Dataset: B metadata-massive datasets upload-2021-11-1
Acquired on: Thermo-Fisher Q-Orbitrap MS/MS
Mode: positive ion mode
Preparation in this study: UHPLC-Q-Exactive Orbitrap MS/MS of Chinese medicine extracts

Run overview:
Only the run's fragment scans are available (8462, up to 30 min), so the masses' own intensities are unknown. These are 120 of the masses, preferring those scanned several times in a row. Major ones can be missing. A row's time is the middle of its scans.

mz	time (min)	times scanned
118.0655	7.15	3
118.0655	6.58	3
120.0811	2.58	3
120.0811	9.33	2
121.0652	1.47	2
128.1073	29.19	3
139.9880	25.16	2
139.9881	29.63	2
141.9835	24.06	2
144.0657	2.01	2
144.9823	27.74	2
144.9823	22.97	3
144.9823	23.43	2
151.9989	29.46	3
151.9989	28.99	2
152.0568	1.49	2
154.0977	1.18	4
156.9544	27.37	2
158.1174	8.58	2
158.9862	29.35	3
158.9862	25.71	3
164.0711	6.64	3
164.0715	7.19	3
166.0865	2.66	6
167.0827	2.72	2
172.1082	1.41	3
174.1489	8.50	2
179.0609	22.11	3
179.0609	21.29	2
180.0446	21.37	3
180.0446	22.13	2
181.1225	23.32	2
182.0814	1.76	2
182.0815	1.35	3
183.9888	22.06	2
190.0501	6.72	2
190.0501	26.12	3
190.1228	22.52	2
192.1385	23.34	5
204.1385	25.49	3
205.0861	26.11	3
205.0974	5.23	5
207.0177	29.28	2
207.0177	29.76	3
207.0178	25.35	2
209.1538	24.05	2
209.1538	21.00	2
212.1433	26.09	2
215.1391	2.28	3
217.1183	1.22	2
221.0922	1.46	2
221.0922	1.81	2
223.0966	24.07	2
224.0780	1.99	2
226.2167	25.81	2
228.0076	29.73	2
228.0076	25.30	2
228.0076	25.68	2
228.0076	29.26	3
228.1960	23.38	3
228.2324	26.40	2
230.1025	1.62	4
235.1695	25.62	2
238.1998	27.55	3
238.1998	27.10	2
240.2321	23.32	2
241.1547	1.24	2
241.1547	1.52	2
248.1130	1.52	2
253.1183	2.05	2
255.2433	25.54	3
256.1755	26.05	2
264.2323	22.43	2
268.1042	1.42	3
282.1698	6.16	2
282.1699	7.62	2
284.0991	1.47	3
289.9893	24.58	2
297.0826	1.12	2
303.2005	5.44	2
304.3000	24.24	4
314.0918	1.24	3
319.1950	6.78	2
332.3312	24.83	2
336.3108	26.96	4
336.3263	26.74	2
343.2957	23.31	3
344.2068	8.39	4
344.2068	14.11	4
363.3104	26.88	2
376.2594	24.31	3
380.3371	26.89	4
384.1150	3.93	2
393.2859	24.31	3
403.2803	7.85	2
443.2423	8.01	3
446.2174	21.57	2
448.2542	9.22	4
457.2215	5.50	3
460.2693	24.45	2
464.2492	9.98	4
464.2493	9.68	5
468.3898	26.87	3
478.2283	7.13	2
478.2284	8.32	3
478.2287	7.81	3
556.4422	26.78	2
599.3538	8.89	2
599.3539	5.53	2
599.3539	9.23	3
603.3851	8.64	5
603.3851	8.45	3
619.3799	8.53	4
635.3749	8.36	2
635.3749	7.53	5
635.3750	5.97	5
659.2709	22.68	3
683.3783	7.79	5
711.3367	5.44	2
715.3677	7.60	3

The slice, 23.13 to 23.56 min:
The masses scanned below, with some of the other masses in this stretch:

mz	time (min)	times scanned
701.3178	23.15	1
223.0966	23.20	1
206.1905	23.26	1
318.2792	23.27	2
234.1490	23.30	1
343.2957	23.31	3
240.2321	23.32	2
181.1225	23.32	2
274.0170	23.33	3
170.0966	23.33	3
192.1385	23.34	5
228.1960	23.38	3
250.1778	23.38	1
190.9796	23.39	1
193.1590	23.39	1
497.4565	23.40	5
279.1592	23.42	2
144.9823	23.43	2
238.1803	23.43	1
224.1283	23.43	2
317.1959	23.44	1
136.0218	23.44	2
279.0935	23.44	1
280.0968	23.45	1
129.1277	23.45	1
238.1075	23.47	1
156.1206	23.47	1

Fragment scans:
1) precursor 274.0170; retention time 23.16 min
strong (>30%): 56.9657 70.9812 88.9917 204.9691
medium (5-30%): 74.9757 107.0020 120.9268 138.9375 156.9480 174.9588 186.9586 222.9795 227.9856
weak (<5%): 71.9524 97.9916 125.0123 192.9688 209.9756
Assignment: Reads as inorganic or metal-containing ion. (p = 0.80)

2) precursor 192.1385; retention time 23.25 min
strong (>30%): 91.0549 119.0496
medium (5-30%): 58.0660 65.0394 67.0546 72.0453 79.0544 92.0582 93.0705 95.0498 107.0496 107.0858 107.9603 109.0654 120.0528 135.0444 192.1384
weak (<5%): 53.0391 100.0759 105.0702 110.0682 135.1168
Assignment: Composition C12H18NO+; not identified further. (p = 1.00) Class: Benzene and substituted derivatives.

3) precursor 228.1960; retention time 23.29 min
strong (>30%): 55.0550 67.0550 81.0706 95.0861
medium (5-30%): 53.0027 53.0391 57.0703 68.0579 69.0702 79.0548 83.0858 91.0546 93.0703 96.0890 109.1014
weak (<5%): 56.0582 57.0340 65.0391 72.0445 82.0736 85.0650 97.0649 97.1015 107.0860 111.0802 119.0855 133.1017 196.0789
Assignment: Composition C13H26NO2+; not identified further. (p = 1.00)

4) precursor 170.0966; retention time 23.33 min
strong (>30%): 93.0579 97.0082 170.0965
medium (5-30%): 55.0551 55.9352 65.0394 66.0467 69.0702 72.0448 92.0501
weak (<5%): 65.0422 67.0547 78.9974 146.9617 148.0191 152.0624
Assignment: Composition C12H12N+; not identified further. (p = 1.00) Class: Benzene and substituted derivatives.

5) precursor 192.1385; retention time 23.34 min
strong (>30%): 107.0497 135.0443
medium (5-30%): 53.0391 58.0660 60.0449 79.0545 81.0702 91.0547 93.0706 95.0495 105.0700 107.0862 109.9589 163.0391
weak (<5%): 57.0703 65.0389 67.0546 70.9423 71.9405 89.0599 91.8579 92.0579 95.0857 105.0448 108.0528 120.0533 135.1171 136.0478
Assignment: Composition C12H18NO+; not identified further. (p = 0.98)

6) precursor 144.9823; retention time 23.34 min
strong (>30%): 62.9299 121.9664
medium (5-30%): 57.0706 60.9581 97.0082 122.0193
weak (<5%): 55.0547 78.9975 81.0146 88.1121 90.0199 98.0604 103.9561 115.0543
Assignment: Reads as inorganic or metal-containing ion. This scan alone may not settle the call. (p = 0.78)

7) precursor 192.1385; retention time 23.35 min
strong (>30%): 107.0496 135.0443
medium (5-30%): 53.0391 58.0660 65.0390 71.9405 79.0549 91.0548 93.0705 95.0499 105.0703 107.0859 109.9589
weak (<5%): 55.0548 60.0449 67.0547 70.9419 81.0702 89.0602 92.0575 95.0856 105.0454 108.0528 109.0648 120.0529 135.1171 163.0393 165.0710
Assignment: Composition C12H18NO+; not identified further. (p = 0.98)

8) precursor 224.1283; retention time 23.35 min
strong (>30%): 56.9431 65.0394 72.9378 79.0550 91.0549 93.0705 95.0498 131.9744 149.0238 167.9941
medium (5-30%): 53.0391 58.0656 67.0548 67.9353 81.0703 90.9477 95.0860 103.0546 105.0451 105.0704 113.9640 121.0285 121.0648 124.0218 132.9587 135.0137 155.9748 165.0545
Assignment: Composition C12H18NO3+; not identified further. (p = 0.97)

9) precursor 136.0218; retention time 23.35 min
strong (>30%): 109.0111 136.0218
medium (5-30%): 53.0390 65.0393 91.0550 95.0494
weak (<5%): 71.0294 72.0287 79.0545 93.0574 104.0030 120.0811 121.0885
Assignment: Composition C7H6NS+; not identified further. (p = 1.00) Class: Benzothiazoles.

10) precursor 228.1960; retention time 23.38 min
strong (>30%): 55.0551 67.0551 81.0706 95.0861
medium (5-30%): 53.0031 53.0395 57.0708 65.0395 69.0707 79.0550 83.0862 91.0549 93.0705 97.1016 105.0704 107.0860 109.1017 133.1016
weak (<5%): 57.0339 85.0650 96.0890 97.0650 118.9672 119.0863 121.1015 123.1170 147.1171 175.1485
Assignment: Composition C13H26NO2+; not identified further. (p = 1.00)

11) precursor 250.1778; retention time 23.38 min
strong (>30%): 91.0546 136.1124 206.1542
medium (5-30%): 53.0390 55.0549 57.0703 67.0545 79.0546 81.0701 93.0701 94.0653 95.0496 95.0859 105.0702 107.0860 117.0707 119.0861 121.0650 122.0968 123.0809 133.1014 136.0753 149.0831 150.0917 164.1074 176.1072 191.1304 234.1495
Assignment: Composition C13H25NNaO2+; not identified further. Another ion of the same compound would help confirm this. (p = 0.98)

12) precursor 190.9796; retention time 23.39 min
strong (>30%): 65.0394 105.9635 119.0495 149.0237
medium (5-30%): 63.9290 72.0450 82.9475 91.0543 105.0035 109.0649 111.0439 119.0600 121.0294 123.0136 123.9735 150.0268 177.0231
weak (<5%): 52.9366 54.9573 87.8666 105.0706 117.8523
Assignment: Unknown.

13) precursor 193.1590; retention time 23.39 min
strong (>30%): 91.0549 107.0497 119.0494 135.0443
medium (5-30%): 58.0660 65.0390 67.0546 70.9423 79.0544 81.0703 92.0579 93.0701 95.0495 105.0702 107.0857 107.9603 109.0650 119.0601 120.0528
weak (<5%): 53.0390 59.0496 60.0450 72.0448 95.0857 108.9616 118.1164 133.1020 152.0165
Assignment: Likely formula C13H20O ([M+H]+, ion C13H21O+). (p = 0.77)

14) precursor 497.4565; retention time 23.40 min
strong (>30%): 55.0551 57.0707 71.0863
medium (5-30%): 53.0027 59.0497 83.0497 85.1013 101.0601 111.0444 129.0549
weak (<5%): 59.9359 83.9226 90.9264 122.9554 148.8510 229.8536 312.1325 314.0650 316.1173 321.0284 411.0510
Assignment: Ion formula probably C31H61O4+. (p = 0.81) Class: Fatty Acyls.

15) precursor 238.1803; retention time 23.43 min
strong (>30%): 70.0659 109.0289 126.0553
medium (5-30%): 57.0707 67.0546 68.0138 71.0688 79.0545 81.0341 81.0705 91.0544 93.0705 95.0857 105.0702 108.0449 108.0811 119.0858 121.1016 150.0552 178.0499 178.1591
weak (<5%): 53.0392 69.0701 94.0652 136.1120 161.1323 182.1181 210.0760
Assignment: Likely formula C14H23NO2 ([M+H]+, ion C14H24NO2+). (p = 0.95)

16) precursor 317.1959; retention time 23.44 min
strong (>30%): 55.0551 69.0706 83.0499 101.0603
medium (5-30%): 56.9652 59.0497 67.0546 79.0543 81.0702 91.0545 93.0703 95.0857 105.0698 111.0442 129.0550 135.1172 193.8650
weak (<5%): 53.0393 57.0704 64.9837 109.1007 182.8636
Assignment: Likely formula C16H28O6 ([M+H]+, ion C16H29O6+). (p = 0.95). Class: Fatty Acyls.
Ranked candidates for C16H28O6 [M+H]+:
  13% O=C(O)CCCCCCCCCOC(=O)CCCCC(=O)O (in silico)
  4% 2-hydroxy-2-(5-hydroxynonan-5-yl)-1,3-dioxonane-4,9-dione, CCCCC(O)(CCCC)C1(O)OC(=O)CCCCC(=O)O1
  83% other

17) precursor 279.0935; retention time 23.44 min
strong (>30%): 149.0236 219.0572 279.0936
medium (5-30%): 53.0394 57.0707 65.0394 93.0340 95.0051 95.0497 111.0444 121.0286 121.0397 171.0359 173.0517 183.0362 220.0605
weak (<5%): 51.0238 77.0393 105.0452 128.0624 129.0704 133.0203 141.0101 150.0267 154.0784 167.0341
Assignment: Ion formula probably C18H16OP+. Much of the strong signal is not assigned to this ion.

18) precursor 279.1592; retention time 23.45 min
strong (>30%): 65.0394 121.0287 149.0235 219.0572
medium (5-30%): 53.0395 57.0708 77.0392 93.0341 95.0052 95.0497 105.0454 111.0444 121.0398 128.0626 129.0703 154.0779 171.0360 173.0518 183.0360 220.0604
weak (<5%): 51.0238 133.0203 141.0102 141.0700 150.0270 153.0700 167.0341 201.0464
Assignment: Likely formula C16H22O4 ([M+H]+, ion C16H23O4+). (p = 0.97) Class: Benzene and substituted derivatives.

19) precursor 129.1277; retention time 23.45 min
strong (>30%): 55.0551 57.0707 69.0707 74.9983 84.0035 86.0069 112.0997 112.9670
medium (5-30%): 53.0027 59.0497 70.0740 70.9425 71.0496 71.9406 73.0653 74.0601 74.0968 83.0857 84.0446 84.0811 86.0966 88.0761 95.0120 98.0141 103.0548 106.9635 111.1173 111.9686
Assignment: Losses from the precursor: C2H6O to 83.0857, C4H8 to 73.0653. Small ions: 111.1173 C8H15+, 86.0966 C5H12N+, 83.0857 C6H11+, 74.0968 C4H12N+, 73.0653 C4H9O+. Often a marker: 86.0966 (leucine or isoleucine immonium); isomers are possible.

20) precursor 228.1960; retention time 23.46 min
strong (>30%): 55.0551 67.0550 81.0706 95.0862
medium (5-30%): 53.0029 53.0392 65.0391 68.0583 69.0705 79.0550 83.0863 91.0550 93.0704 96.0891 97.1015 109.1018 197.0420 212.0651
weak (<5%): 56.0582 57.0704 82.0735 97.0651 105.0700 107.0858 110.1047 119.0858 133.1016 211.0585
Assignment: Composition C13H26NO2+; not identified further. (p = 1.00)

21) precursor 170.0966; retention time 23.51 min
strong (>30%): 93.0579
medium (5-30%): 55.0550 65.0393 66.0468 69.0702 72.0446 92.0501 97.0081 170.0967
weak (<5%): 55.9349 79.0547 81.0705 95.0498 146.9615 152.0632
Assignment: Composition C12H12N+; not identified further. (p = 1.00) Class: Benzene and substituted derivatives.

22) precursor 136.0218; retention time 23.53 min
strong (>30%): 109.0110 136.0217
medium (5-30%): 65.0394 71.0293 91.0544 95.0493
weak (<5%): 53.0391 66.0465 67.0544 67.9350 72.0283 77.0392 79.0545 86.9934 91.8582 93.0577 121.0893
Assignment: Composition C7H6NS+; not identified further. (p = 1.00) Class: Benzothiazoles.

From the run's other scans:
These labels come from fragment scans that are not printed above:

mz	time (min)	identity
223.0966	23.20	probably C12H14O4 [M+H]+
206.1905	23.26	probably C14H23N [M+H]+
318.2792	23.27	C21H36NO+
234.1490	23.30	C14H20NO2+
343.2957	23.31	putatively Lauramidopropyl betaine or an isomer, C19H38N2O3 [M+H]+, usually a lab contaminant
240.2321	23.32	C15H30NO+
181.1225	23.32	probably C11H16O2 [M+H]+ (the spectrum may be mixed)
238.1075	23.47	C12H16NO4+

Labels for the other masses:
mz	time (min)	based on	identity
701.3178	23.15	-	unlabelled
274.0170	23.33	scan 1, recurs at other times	probably an inorganic or metal-containing ion (perhaps background, or a peak's tail)
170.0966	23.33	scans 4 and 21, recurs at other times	C12H12N+ (perhaps background, or a peak's tail)
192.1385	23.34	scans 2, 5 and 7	C12H18NO+
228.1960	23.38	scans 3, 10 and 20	C13H26NO2+
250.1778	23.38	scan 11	probably C13H25NNaO2+
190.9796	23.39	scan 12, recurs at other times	unlabelled (perhaps background, or a peak's tail)
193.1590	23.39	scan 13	probably C13H20O [M+H]+
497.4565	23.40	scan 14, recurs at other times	tentatively C31H61O4+ (perhaps background, or a peak's tail)
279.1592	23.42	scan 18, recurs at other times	probably C16H22O4 [M+H]+ (perhaps background, or a peak's tail)
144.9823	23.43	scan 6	probably an inorganic or metal-containing ion
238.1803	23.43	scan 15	probably C14H23NO2 [M+H]+
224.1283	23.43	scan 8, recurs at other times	C12H18NO3+ (perhaps background, or a peak's tail)
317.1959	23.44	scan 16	probably C16H28O6 [M+H]+
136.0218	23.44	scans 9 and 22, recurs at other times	C7H6NS+ (perhaps background, or a peak's tail)
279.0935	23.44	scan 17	tentatively C18H16OP+ (the spectrum may be mixed)
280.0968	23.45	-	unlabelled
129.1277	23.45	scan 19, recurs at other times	unlabelled (perhaps background, or a peak's tail)
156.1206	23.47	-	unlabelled